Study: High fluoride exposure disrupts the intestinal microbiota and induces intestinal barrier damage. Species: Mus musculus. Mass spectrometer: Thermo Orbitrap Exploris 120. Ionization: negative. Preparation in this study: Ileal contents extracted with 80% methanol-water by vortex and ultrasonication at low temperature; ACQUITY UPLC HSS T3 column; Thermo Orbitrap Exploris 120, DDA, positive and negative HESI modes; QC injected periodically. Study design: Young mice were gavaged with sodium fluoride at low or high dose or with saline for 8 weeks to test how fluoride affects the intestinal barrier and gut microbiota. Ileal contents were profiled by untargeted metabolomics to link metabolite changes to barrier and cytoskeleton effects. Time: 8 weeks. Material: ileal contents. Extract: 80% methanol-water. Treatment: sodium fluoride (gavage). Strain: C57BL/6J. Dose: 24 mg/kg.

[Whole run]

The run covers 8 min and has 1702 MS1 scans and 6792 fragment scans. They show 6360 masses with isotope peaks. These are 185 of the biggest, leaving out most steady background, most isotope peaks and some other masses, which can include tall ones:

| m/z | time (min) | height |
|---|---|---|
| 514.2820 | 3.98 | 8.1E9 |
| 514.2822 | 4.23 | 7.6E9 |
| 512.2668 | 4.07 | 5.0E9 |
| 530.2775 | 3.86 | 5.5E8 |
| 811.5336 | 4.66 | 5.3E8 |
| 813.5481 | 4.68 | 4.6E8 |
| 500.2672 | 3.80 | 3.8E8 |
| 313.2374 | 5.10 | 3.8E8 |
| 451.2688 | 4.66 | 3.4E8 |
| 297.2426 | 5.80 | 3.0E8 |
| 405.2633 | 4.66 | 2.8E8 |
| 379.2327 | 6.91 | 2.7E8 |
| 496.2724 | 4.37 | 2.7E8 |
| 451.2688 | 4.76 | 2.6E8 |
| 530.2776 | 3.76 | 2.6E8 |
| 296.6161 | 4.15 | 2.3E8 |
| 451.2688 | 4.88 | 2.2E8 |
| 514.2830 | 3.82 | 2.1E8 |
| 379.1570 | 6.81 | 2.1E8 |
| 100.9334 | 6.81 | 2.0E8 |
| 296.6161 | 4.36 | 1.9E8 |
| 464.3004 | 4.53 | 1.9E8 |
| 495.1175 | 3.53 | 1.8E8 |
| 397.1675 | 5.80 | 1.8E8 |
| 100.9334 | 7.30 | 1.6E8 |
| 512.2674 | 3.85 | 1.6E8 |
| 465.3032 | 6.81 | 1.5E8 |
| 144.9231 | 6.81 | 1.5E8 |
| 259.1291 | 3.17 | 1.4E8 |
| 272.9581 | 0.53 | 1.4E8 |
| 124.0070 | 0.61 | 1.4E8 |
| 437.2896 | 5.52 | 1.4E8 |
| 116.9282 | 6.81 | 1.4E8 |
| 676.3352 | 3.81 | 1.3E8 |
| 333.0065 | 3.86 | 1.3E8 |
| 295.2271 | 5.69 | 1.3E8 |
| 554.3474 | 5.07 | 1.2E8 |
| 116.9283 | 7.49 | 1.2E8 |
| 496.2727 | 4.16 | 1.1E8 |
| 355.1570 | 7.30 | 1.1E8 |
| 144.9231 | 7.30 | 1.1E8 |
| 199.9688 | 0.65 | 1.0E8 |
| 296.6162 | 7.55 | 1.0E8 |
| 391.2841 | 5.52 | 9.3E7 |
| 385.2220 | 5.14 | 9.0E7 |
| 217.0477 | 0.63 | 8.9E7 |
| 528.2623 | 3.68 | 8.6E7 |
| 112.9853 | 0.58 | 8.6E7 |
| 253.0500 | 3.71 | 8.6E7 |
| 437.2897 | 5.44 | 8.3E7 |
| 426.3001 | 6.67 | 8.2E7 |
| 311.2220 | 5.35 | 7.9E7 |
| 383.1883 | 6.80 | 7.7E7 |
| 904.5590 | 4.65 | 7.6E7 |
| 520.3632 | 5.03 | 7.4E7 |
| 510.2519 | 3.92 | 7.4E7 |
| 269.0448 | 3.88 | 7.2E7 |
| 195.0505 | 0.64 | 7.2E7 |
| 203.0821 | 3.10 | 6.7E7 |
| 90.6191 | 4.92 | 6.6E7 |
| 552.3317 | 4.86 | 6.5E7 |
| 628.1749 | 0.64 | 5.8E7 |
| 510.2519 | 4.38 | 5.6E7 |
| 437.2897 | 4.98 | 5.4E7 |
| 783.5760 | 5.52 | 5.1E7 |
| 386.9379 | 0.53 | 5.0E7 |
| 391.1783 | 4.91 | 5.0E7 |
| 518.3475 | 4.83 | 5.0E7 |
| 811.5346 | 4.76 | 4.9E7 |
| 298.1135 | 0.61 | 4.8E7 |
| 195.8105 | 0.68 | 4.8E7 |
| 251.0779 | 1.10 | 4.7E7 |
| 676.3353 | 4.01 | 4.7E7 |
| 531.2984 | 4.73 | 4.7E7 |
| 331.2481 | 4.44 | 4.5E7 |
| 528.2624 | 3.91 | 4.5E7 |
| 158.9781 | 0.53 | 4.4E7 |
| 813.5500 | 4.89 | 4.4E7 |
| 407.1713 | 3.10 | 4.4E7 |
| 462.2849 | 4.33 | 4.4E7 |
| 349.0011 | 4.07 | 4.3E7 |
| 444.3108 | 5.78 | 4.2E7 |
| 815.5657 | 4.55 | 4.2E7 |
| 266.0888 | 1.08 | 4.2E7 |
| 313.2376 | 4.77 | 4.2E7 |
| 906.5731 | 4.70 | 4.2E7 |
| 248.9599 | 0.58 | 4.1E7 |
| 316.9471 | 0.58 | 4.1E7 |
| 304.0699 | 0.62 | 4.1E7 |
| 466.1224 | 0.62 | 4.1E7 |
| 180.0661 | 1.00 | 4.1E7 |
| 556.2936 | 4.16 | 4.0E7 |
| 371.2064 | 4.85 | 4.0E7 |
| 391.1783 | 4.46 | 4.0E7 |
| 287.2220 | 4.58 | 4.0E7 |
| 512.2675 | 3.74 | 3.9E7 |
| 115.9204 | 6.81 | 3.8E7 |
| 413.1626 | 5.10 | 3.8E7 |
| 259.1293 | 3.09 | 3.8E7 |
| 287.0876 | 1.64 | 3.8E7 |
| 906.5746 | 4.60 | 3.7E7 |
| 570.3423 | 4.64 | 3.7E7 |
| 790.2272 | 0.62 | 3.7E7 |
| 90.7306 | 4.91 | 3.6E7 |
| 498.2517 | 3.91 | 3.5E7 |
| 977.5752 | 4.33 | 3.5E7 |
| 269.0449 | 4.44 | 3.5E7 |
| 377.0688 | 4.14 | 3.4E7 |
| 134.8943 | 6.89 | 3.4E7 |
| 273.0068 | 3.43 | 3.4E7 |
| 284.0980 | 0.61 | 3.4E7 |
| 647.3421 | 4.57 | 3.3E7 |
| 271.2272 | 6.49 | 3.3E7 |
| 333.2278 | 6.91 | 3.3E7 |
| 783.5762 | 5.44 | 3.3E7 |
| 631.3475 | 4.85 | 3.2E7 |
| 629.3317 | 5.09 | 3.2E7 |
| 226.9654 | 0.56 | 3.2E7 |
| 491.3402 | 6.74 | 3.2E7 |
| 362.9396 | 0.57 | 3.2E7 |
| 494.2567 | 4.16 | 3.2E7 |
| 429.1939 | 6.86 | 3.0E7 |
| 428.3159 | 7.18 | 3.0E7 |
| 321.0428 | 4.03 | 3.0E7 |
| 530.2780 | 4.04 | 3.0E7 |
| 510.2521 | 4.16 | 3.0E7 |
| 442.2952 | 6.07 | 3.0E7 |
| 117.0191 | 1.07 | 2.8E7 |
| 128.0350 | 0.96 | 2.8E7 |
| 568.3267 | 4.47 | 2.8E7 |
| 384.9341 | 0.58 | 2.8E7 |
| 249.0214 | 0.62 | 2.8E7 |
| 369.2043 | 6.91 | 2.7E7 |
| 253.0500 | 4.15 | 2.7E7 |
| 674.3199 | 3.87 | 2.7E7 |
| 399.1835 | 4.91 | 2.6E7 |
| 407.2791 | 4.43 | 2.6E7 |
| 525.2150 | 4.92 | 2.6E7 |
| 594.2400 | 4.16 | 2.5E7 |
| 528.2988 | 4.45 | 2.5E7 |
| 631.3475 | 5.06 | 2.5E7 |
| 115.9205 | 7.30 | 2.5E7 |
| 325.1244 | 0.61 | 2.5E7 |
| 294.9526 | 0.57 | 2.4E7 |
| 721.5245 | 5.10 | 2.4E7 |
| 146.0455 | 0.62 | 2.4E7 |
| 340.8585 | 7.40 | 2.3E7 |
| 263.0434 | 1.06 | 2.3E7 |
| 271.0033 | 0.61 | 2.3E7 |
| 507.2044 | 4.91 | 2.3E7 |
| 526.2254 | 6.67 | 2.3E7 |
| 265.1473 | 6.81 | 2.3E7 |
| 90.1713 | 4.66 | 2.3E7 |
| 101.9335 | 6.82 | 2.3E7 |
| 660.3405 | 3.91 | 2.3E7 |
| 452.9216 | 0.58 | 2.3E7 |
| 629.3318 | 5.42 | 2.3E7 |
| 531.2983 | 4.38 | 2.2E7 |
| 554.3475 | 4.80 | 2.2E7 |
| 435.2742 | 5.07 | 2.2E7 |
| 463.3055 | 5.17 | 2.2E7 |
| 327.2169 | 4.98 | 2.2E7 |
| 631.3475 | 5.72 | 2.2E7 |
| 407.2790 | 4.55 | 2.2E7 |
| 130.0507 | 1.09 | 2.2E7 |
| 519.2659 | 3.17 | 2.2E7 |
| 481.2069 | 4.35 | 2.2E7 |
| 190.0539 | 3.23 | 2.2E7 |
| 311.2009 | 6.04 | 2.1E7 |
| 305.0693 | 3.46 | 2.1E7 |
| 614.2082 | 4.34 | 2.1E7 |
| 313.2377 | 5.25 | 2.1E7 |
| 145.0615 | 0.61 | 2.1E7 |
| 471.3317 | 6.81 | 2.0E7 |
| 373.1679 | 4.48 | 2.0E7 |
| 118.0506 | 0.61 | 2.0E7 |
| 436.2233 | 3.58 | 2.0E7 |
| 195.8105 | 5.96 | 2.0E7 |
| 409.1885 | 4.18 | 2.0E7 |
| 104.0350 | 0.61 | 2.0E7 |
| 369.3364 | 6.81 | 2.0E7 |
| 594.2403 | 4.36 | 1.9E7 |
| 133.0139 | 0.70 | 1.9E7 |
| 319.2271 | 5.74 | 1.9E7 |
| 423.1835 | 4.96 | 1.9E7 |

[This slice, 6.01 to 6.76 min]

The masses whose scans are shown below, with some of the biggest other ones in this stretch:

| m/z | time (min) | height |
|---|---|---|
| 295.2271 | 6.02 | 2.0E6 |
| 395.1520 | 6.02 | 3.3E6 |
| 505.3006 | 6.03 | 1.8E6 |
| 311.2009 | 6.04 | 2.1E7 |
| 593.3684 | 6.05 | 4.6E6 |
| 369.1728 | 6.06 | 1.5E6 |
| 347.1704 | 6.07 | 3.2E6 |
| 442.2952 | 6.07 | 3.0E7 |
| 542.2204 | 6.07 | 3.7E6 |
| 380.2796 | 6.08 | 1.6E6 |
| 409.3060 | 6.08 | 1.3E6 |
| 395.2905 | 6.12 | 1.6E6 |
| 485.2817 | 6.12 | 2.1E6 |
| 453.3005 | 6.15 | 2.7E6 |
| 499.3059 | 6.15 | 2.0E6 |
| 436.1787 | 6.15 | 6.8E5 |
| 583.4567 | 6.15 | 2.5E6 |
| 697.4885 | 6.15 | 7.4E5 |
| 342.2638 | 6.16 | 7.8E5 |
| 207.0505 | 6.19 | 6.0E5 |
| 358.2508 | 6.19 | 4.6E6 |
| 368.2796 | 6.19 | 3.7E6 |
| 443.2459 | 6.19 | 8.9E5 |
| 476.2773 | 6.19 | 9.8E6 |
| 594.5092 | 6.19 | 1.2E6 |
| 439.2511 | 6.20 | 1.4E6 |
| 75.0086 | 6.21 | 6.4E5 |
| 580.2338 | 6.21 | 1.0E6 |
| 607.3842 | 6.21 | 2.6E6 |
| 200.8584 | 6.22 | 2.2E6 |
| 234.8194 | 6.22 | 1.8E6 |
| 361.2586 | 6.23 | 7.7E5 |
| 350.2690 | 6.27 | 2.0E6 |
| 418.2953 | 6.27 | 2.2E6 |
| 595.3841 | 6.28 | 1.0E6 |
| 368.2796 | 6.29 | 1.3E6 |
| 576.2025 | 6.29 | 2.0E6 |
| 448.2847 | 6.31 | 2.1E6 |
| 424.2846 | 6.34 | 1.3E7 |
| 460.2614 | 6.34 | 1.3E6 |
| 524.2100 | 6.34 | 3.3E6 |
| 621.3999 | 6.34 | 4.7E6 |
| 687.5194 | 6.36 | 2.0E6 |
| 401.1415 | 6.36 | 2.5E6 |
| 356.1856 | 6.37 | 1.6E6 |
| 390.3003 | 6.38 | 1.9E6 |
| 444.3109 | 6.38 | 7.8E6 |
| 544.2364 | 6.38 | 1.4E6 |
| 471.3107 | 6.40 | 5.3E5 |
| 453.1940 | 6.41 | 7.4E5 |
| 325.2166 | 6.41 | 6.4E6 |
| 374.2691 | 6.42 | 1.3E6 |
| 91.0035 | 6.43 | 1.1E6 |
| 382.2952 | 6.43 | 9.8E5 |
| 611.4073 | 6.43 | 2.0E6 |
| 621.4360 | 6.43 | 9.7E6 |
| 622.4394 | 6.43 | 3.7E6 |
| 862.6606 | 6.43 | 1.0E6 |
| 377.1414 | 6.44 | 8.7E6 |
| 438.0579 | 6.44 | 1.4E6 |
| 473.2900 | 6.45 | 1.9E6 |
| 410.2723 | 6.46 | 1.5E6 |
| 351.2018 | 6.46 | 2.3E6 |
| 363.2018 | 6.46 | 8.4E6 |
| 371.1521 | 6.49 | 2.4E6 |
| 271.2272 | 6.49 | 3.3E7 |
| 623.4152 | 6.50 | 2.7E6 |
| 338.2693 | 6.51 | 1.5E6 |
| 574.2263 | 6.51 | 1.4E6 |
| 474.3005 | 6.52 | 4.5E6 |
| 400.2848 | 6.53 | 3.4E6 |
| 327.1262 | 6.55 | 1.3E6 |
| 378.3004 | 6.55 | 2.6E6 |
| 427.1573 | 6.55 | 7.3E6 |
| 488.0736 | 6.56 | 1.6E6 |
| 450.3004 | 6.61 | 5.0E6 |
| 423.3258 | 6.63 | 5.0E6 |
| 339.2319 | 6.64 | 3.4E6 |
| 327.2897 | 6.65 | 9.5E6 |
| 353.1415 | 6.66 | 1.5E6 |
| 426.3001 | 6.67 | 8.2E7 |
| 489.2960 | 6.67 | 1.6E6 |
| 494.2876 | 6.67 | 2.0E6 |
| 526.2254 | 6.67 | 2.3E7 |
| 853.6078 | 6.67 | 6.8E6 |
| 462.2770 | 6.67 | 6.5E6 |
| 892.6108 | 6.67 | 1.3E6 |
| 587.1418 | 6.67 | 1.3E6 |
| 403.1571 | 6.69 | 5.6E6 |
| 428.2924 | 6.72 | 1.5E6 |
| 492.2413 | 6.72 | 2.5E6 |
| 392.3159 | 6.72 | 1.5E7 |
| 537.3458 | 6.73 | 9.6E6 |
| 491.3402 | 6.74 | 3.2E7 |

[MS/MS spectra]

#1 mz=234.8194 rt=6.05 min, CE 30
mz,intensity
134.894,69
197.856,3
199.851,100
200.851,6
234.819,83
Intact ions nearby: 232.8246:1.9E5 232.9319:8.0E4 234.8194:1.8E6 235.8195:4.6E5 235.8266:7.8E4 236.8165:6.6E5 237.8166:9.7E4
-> Reads as inorganic or metal-containing ion. Estimated probability 0.80.

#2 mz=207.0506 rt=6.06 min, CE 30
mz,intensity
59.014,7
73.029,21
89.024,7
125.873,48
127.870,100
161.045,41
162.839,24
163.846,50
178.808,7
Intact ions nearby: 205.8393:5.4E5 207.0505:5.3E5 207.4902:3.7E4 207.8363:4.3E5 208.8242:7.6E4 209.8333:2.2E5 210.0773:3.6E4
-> Composition C7H11O7-; not identified further. Some main peaks are unassigned, so the spectrum may be mixed.

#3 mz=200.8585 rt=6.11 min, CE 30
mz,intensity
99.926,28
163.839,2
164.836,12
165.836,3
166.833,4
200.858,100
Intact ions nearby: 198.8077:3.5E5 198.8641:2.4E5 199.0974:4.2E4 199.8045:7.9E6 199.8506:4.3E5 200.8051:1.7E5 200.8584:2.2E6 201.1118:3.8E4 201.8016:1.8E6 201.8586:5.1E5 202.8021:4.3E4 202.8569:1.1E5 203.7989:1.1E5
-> Reads as inorganic or metal-containing ion. Estimated probability 0.80.

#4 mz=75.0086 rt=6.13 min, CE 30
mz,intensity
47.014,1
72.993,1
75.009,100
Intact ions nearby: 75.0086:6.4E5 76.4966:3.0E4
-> Composition C2H3O3-; not identified further. This scan alone may not settle the call.

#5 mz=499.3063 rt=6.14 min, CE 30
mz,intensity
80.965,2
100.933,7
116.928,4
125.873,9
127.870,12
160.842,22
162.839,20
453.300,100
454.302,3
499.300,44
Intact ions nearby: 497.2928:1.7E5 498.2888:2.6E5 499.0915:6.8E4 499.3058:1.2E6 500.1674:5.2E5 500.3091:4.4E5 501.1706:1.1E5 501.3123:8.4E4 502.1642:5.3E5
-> Ion formula probably C30H43O6-. This scan alone may not settle the call. Estimated probability 0.69.
Peaks:
499.300 = precursor
453.300 = C29H41O4- (CH2O2 lost)

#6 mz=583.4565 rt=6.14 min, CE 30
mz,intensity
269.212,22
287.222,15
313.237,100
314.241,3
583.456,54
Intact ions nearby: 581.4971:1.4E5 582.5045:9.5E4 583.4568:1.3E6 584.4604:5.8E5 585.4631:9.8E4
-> Composition C34H63O7-; not identified further. Estimated probability 0.94.
Peaks:
583.456 = precursor
313.237 = C18H33O4-
287.222 = C16H31O4-
269.212 = C16H29O3-

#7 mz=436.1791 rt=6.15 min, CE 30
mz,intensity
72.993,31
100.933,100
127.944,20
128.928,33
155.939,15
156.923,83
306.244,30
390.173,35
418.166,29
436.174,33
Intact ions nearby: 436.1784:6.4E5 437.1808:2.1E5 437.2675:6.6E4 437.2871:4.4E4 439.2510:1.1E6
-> Precursor loses CH2O2 to 390.173. Fragments with one fitting formula: 72.993 C2HO3-. Formula: undetermined. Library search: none.

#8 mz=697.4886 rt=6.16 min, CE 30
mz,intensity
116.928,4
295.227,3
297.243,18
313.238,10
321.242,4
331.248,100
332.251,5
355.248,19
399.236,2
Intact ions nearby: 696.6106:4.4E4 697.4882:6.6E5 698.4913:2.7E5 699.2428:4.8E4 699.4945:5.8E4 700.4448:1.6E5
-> Level 4: C39H69O10-.
Peaks:
355.248 = C20H35O5-
331.248 = C18H35O5-
313.238 = C18H33O4-
297.243 = C18H33O3-

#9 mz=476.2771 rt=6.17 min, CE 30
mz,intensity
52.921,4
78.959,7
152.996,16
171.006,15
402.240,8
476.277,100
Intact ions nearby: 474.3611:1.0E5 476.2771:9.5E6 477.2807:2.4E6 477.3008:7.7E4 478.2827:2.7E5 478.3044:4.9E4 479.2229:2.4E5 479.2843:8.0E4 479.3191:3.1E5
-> Composition C23H43NO7P-; not identified further. Estimated probability 0.99.
Peaks:
476.277 = precursor
402.240 = C20H37NO5P- (C3H6O2 lost)
171.006 = C3H8O6P-
152.996 = C3H6O5P-
78.959 = O3P-

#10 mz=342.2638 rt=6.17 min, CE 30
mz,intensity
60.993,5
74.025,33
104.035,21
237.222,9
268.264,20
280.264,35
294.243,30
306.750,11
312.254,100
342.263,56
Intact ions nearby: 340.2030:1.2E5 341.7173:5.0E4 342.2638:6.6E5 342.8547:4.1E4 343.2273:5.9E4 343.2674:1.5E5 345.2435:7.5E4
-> [M-H]- of C19H37NO4; probably Ser-C16:0, CCCCCCCCCCCCCCCC(=O)NC(CO)C(=O)O or a near isomer. Estimated probability 0.85.
Peaks:
342.263 = precursor
312.254 = C18H34NO3- (CH2O lost)
294.243 = C18H32NO2- (CH4O2 lost)
280.264 = C18H34NO- (CH2O3 lost)
268.264 = C17H34NO- (C2H2O3 lost)
237.222 = C16H29O-
104.035 = C3H6NO3-
74.025 = C2H4NO2-
60.993 = CHO3-

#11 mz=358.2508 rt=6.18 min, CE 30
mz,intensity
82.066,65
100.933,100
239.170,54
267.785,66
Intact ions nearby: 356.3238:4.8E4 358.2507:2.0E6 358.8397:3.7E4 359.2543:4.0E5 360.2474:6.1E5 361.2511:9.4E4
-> Ion formula probably C20H37ClNO2-. This ion alone may not settle the call. Some main peaks are unassigned, so the spectrum may be mixed.

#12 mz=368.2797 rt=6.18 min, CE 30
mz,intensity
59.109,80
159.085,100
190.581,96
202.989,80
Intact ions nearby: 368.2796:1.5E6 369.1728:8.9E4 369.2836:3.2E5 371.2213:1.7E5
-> Ion formula probably C21H38NO4-. This scan alone may not settle the call. Some main peaks are unassigned, so the spectrum may be mixed.

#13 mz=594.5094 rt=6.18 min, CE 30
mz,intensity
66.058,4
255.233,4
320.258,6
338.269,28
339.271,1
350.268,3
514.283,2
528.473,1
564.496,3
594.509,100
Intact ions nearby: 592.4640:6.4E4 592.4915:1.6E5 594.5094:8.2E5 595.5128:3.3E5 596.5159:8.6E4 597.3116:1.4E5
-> C36H68NO5-; most likely C36H69NO5 as [M-H]-. No structure assigned. Estimated probability 0.91.
Peaks:
594.509 = precursor
338.269 = C20H36NO3-
320.258 = C20H34NO2-
255.233 = C16H31O2-

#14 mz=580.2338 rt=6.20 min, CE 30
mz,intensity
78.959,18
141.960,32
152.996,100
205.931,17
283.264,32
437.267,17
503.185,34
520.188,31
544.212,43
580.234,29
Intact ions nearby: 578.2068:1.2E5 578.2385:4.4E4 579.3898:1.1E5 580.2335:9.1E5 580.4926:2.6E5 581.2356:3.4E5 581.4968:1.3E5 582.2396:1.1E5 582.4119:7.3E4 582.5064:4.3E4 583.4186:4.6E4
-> Precursor loses 2 H2O to 544.212. Tentative formulas, best first: C25H43NO10PS-, score 0.12. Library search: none.

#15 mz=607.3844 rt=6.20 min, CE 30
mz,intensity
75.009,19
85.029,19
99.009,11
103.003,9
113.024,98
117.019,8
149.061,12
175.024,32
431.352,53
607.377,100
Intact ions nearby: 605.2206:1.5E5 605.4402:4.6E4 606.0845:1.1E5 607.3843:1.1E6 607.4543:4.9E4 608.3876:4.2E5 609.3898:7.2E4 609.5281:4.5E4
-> Tentative formulas, best first: C34H55O9-, score 0.80. Top candidate: [M-H]- of C34H56O9. Assuming C34H55O9-: fragments: 431.352 C28H47O3-, 175.024 C6H7O6-, 149.061 C9H9O2-, 117.019 C4H5O4-, 113.024 C5H5O3-, 103.003 C3H3O4-, 99.009 C4H3O3-, 85.029 C4H5O2-, 75.009 C2H3O3-. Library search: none.

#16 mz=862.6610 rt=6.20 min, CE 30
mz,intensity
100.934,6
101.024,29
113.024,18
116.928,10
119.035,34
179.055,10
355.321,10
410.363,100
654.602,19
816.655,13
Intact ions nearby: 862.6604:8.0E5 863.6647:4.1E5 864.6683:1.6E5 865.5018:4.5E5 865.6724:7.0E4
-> Composition C47H92NO12-; not identified further. Estimated probability 0.98.
Peaks:
816.655 = C46H90NO10- (CH2O2 lost)
654.602 = C40H80NO5-
410.363 = C25H48NO3-
355.321 = C22H43O3-
179.055 = C6H11O6-
119.035 = C4H7O4-
113.024 = C5H5O3-
101.024 = C4H5O3-

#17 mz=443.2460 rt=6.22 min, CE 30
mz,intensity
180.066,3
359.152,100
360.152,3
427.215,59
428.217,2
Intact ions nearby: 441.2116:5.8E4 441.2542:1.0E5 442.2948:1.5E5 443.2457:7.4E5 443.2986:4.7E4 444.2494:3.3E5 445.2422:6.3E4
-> Tentative formulas, best first: C26H36ClN2O2-, score 0.51; C23H39O6S-, score 0.38. Top candidate: [M-H]- of C26H37ClN2O2. Assuming C26H36ClN2O2-: assigned ions: 427.215 C25H32ClN2O2-, 359.152 C20H24ClN2O2-. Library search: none.

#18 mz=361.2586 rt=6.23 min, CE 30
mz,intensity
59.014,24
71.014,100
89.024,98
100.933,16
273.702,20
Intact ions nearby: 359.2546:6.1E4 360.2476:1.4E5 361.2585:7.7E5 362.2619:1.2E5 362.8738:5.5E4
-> Composition C19H37O6-; not identified further. Estimated probability 0.98.
Candidates for C19H38O6 [M-H]-, with the chance of each:
0.37 2-(hydroxymethyl)-6-tridecoxyoxane-3,4,5-triol, CCCCCCCCCCCCCOC1OC(CO)C(O)C(O)C1O
0.63 something else
Peaks:
89.024 = C3H5O3-
71.014 = C3H3O2-
59.014 = C2H3O2-

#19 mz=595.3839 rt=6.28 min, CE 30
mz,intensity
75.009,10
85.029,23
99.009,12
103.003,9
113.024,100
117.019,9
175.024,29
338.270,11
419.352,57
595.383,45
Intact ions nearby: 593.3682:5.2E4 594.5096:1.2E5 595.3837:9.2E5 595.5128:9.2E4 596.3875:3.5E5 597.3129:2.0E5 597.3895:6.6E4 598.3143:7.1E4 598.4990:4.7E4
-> Ion formula probably C33H55O9-. Estimated probability 0.83.
Peaks:
595.383 = precursor
419.352 = C27H47O3-
175.024 = C6H7O6-
117.019 = C4H5O4-
113.024 = C5H5O3-
103.003 = C3H3O4-
99.009 = C4H3O3-
85.029 = C4H5O2-
75.009 = C2H3O3-

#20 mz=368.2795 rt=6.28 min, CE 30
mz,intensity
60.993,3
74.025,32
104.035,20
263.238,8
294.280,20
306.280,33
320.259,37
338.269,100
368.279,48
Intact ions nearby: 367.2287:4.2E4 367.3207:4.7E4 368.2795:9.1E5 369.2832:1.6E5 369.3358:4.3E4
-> C21H38NO4-; most likely C21H39NO4 as [M-H]-. No structure assigned. Estimated probability 1.00. Class: Carboxylic acids and derivatives.
Peaks:
368.279 = precursor
338.269 = C20H36NO3- (CH2O lost)
320.259 = C20H34NO2- (CH4O2 lost)
306.280 = C20H36NO- (CH2O3 lost)
294.280 = C19H36NO- (C2H2O3 lost)
263.238 = C18H31O-
104.035 = C3H6NO3-
74.025 = C2H4NO2-

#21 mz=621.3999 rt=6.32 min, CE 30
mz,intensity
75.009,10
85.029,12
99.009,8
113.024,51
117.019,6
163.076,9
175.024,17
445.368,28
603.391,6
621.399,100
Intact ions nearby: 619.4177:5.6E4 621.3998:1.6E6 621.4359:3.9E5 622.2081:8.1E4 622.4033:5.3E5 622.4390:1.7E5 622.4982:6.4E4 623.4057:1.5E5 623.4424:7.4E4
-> Composition C35H57O9-; not identified further. Estimated probability 1.00.
Peaks:
621.399 = precursor
445.368 = C29H49O3-
175.024 = C6H7O6-
163.076 = C10H11O2-
117.019 = C4H5O4-
113.024 = C5H5O3-
99.009 = C4H3O3-
85.029 = C4H5O2-
75.009 = C2H3O3-

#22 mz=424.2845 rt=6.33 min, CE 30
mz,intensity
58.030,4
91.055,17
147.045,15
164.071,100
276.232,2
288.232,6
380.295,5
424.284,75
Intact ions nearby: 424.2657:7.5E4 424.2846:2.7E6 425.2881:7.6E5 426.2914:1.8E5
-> Composition C27H38NO3-; not identified further. Estimated probability 1.00.
Peaks:
424.284 = precursor
380.295 = C26H38NO- (CO2 lost)
288.232 = C19H30NO-
164.071 = C9H10NO2-
147.045 = C9H7O2-
91.055 = C7H7-

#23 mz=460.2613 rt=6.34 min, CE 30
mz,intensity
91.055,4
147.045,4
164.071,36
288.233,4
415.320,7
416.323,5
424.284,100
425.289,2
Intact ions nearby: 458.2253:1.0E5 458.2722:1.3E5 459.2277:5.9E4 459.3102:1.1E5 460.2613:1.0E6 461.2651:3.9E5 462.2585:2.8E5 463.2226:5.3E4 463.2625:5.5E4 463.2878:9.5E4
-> Tentatively the lipid FA 18:3 amide of phenylalanine (C27H39NO3, [M+Cl]-). Estimated probability 0.59.
Peaks:
424.284 = C27H38NO3- (HCl lost)
164.071 = C9H10NO2-
147.045 = C9H7O2-
91.055 = C7H7-

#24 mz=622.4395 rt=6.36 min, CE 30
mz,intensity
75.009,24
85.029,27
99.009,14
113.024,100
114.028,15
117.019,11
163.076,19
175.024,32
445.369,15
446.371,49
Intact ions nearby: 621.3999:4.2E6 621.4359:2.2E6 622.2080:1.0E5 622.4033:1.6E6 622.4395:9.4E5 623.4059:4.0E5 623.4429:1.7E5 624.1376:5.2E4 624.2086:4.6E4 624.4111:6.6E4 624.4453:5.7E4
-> Tentatively Daucosterol, CCC(CCC(C)C1CCC2C3CC=C4CC(OC5OC(CO)C(O)C(O)C5O)CCC4(C)C3CCC12C)C(C)C or a related isomer (C35H60O6, [M+HCOO]-). What was isolated is the M+1 isotope of that ion. Estimated probability 0.57. The spectrum may be mixed.

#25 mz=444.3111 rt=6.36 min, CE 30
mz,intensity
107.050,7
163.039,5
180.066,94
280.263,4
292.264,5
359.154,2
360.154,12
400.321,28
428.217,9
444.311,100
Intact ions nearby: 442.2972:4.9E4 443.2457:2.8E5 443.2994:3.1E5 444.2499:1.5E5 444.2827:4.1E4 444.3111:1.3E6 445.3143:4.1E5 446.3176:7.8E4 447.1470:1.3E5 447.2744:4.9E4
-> Tentatively the lipid FA 18:1 amide of tyrosine (C27H43NO4, [M-H]-). Estimated probability 0.63.
Peaks:
444.311 = precursor
400.321 = C26H42NO2- (CO2 lost)
292.264 = C19H34NO-
280.263 = C18H34NO-
180.066 = C9H10NO3-
163.039 = C9H7O3-
107.050 = C7H7O-

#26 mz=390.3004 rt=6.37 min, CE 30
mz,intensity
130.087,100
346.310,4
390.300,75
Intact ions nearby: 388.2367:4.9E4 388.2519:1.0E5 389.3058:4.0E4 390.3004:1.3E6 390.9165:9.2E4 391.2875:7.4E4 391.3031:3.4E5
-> Tentatively the lipid FA 18:3 amide of leucine (C24H41NO3, [M-H]-). Estimated probability 0.51.
Peaks:
390.300 = precursor
346.310 = C23H40NO- (CO2 lost)
130.087 = C6H12NO2-

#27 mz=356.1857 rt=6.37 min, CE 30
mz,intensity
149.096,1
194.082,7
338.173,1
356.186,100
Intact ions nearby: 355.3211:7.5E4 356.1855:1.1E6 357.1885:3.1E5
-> C21H26NO4-; most likely C21H27NO4 as [M-H]-. No structure assigned. Estimated probability 0.99.
Peaks:
356.186 = precursor
194.082 = C10H12NO3-
149.096 = C10H13O-

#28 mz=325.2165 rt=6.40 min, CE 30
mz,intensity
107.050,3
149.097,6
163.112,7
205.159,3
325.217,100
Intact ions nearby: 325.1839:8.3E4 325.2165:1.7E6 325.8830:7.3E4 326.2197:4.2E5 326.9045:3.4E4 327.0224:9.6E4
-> C22H29O2-; most likely C22H30O2 as [M-H]-. No structure assigned. Estimated probability 1.00. Class: Benzene and substituted derivatives.
Candidates for C22H30O2 [M-H]-, with the chance of each:
0.15 Cc1cc(Cc2cc(C)cc(C(C)(C)C)c2O)c(O)c(C(C)C)c1
0.06 2,4-ditert-butyl-6-[(2-hydroxy-5-methylphenyl)methyl]phenol, Cc1ccc(O)c(Cc2cc(C(C)(C)C)cc(C(C)(C)C)c2O)c1
0.03 2,6-ditert-butyl-4-[(2-hydroxy-5-methylphenyl)methyl]phenol, Cc1ccc(O)c(Cc2cc(C(C)(C)C)c(O)c(C(C)(C)C)c2)c1
0.76 something else
Peaks:
325.217 = precursor
205.159 = C14H21O-
163.112 = C11H15O-
149.097 = C10H13O-
107.050 = C7H7O-

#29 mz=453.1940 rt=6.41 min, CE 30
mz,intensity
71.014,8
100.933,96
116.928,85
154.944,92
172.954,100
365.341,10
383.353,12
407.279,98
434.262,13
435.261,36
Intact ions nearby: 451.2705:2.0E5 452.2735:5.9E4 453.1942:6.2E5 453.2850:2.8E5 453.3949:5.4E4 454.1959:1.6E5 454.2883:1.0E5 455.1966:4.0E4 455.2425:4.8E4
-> Fragments with one fitting formula: 71.014 C3H3O2-. Formula: undetermined. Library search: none.

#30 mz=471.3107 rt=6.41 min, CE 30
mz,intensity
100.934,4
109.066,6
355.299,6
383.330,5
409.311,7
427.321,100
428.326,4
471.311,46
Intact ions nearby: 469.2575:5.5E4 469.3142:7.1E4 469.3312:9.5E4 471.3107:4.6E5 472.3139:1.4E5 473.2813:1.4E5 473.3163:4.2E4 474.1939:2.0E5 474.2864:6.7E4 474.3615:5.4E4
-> C29H43O5-; most likely C29H44O5 as [M-H]-. No structure assigned. Estimated probability 0.98.
Peaks:
471.311 = precursor
427.321 = C28H43O3- (CO2 lost)
409.311 = C28H41O2- (CH2O3 lost)
383.330 = C27H43O- (C2O4 lost)
355.299 = C25H39O-
109.066 = C7H9O-

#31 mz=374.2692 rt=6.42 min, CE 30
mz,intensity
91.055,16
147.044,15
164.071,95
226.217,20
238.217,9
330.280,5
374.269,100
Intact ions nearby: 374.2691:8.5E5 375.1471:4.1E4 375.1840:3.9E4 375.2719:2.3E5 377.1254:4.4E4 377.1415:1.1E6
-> [M-H]- of C23H37NO3: N-Tetradecanoylphenylalanine, CCCCCCCCCCCCCC(=O)NC(Cc1ccccc1)C(=O)O, or an isomer much like it. Estimated probability 0.92.
Candidates for C23H37NO3 [M-H]-, with the chance of each:
0.47 N-Tetradecanoylphenylalanine, CCCCCCCCCCCCCC(=O)NC(Cc1ccccc1)C(=O)O
0.53 something else
Peaks:
374.269 = precursor
330.280 = C22H36NO- (CO2 lost)
238.217 = C15H28NO-
226.217 = C14H28NO-
164.071 = C9H10NO2-
147.044 = C9H7O2-
91.055 = C7H7-

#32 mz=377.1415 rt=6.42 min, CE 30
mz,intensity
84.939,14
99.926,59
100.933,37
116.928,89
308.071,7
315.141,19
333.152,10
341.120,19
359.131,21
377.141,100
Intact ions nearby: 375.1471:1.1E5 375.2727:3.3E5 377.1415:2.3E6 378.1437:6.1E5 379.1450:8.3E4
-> Precursor loses H2O to 359.131, 2 H2O to 341.120, CO2 to 333.152. Formula: undetermined. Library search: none.

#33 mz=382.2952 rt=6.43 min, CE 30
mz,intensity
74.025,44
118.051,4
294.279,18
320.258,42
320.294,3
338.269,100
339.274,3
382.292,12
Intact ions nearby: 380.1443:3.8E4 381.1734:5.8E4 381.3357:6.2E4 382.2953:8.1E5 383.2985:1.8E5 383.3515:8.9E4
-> Probably FA 18:1 amide of threonine, C22H41NO4, as [M-H]-. Estimated probability 0.79.
Peaks:
382.292 = precursor
338.269 = C20H36NO3- (C2H4O lost)
320.258 = C20H34NO2- (C2H6O2 lost)
294.279 = C19H36NO- (C3H4O3 lost)
74.025 = C2H4NO2-

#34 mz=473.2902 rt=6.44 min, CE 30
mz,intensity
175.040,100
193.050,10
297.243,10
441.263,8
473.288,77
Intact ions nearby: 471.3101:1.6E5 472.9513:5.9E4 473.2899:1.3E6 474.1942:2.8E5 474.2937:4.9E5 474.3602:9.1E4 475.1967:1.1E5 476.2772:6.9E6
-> C28H41O6-; most likely C28H42O6 as [M-H]-. No structure assigned. Estimated probability 0.72.
Candidates for C28H42O6 [M-H]-, with the chance of each:
0.06 COc1cc(C=CC(=O)OCCCCCCCCC=CCCCCCCCC(=O)O)ccc1O
0.05 CCCCCCC(CC=CCCCCCCCC(=O)O)OC(=O)C=Cc1ccc(O)c(OC)c1
0.05 COC(=O)C=CCCCCCCCCCCCCCCOC(=O)C=Cc1ccc(O)c(OC)c1
0.84 something else
Peaks:
473.288 = precursor
441.263 = C27H37O5- (CH4O lost)
297.243 = C18H33O3-
193.050 = C10H9O4-
175.040 = C10H7O3-

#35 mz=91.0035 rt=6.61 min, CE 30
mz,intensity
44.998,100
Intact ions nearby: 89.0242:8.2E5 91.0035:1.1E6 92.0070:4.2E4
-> Composition C2H3O4-; not identified further. Estimated probability 0.93.
Peaks:
44.998 = CHO2- (CH2O2 lost)

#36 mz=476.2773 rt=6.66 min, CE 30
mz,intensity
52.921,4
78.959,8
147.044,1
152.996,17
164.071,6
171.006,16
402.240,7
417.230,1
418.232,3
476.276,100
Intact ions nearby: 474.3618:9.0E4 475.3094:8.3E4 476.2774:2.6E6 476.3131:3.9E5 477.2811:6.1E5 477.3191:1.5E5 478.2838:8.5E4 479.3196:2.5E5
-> Composition C23H43NO7P-; not identified further. Estimated probability 0.91.
Peaks:
476.276 = precursor
402.240 = C20H37NO5P- (C3H6O2 lost)
171.006 = C3H8O6P-
164.071 = C9H10NO2-
152.996 = C3H6O5P-
147.044 = C9H7O2-
78.959 = O3P-

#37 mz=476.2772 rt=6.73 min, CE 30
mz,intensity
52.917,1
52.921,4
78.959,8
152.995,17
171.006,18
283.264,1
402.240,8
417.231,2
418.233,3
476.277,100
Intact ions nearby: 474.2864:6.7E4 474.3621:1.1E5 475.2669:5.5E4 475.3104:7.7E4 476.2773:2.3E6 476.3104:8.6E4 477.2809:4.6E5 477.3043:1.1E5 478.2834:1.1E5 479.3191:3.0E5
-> Composition C23H43NO7P-; not identified further. Estimated probability 0.91.
Peaks:
476.277 = precursor
402.240 = C20H37NO5P- (C3H6O2 lost)
171.006 = C3H8O6P-
152.995 = C3H6O5P-
78.959 = O3P-

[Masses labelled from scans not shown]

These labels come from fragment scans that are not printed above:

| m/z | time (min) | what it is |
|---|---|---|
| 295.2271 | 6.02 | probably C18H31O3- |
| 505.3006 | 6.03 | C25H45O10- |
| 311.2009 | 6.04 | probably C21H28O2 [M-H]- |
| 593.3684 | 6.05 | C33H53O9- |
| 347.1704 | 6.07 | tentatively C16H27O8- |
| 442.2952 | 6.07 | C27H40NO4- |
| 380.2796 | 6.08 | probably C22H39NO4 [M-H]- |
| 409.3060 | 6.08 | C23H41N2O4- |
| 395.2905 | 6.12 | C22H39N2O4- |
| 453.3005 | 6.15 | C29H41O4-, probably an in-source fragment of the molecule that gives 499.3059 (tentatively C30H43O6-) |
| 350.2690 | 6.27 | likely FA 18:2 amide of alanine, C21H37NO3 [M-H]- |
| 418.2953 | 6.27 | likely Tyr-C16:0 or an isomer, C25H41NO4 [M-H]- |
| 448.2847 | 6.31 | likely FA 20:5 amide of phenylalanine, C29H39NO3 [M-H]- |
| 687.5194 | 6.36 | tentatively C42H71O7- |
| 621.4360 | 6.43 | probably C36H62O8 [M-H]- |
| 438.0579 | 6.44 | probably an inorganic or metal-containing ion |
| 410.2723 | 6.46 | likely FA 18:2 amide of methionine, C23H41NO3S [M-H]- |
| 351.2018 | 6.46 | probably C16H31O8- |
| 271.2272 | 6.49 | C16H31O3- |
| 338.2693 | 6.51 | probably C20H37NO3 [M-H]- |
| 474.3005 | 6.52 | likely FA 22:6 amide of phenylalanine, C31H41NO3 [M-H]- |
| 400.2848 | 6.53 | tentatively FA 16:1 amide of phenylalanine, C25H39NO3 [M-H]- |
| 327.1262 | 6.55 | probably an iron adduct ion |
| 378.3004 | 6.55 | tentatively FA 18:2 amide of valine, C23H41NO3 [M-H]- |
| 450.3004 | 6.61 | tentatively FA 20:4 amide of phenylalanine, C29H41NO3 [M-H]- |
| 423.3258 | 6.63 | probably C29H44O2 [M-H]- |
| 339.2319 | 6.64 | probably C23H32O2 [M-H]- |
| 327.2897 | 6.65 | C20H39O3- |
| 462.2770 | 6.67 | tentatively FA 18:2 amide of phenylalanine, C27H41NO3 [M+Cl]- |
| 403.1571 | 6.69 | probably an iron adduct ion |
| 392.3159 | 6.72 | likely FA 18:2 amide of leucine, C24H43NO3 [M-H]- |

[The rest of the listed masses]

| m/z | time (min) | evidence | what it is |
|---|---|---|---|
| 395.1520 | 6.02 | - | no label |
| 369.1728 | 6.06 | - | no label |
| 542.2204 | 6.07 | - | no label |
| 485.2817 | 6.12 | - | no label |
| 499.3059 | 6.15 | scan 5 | tentatively C30H43O6- |
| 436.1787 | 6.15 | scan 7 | no label |
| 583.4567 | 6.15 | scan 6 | C34H63O7- |
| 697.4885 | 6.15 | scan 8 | C39H69O10- |
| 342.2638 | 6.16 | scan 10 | likely Ser-C16:0 or an isomer, C19H37NO4 [M-H]- |
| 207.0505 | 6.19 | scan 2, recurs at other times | probably C7H11O7- (the spectrum may be mixed) (perhaps background, or a peak's tail) |
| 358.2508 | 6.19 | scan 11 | tentatively C20H37ClNO2- (the spectrum may be mixed) |
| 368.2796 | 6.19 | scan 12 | tentatively C21H38NO4- (the spectrum may be mixed) |
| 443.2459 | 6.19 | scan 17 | no label |
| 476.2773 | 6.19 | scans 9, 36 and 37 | C23H43NO7P- |
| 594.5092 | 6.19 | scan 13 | probably C36H69NO5 [M-H]- |
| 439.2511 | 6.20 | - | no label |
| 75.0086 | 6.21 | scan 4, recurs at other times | probably C2H3O3- (perhaps background, or a peak's tail) |
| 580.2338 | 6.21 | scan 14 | no label |
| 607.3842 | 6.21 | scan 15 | no label |
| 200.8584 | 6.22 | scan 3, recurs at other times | probably an inorganic or metal-containing ion (perhaps background, or a peak's tail) |
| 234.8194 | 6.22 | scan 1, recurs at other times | probably an inorganic or metal-containing ion (perhaps background, or a peak's tail) |
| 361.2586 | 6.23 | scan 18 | C19H37O6- |
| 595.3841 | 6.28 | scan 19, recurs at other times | tentatively C33H55O9- (perhaps background, or a peak's tail) |
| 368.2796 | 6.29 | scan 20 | probably C21H39NO4 [M-H]- |
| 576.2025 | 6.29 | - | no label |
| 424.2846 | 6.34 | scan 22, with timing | probably [M-H]- of the molecule that gives 460.2614 (tentatively FA 18:3 amide of phenylalanine) |
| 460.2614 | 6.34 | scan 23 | tentatively FA 18:3 amide of phenylalanine, C27H39NO3 [M+Cl]- |
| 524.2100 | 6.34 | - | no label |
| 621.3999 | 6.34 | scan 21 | C35H57O9- |
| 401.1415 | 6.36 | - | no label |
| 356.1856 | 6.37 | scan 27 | probably C21H27NO4 [M-H]- |
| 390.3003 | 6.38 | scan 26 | tentatively FA 18:3 amide of leucine, C24H41NO3 [M-H]- |
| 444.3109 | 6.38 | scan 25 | tentatively FA 18:1 amide of tyrosine, C27H43NO4 [M-H]- |
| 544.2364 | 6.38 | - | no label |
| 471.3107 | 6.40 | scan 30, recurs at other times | probably C29H44O5 [M-H]- (perhaps background, or a peak's tail) |
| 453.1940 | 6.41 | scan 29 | no label |
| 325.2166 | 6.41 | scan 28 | probably C22H30O2 [M-H]- |
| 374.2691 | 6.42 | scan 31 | N-Tetradecanoylphenylalanine or an isomer, C23H37NO3 [M-H]- |
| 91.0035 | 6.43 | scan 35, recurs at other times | C2H3O4- (perhaps background, or a peak's tail) |
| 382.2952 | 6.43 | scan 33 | likely FA 18:1 amide of threonine, C22H41NO4 [M-H]- |
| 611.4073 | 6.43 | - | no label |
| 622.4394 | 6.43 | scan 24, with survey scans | probably an isotope peak of 621.4360 |
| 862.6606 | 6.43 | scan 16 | C47H92NO12- |
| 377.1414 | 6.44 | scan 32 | no label |
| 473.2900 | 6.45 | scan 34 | probably C28H42O6 [M-H]- |
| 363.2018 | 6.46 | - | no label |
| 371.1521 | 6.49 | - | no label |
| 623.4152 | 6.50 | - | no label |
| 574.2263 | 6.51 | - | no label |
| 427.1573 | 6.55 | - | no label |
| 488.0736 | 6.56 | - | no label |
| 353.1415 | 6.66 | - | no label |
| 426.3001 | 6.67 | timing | probably [M-H]- of the molecule that gives 462.2770 (tentatively FA 18:2 amide of phenylalanine) |
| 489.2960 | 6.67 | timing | probably [M+NO3]- of the molecule that gives 462.2770 (tentatively FA 18:2 amide of phenylalanine) |
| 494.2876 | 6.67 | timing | probably [M-H+HCOONa]- of the molecule that gives 462.2770 (tentatively FA 18:2 amide of phenylalanine) |
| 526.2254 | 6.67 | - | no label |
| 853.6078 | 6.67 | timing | probably [2M-H]- of the molecule that gives 462.2770 (tentatively FA 18:2 amide of phenylalanine) |
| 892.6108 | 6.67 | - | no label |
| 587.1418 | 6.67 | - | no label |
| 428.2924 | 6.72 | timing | probably [M+Cl]- of the molecule that gives 392.3159 (likely FA 18:2 amide of leucine) |
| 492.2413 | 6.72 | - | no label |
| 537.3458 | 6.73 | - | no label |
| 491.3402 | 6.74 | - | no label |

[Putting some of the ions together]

- At 6.34 min, 2 masses probably come from one molecule, tentatively FA 18:3 amide of phenylalanine (C27H39NO3): 460.2614 [M+Cl]- and 424.2846 [M-H]-.
- At 6.67 min, 5 masses probably come from one molecule, tentatively FA 18:2 amide of phenylalanine (C27H41NO3): 462.2770 [M+Cl]-, 426.3001 [M-H]-, 489.2960 [M+NO3]-, 494.2876 [M-H+HCOONa]- and 853.6078 [2M-H]-.
- At 6.72 min, 2 masses probably come from one molecule, likely FA 18:2 amide of leucine (C24H43NO3): 392.3159 [M-H]- and 428.2924 [M+Cl]-.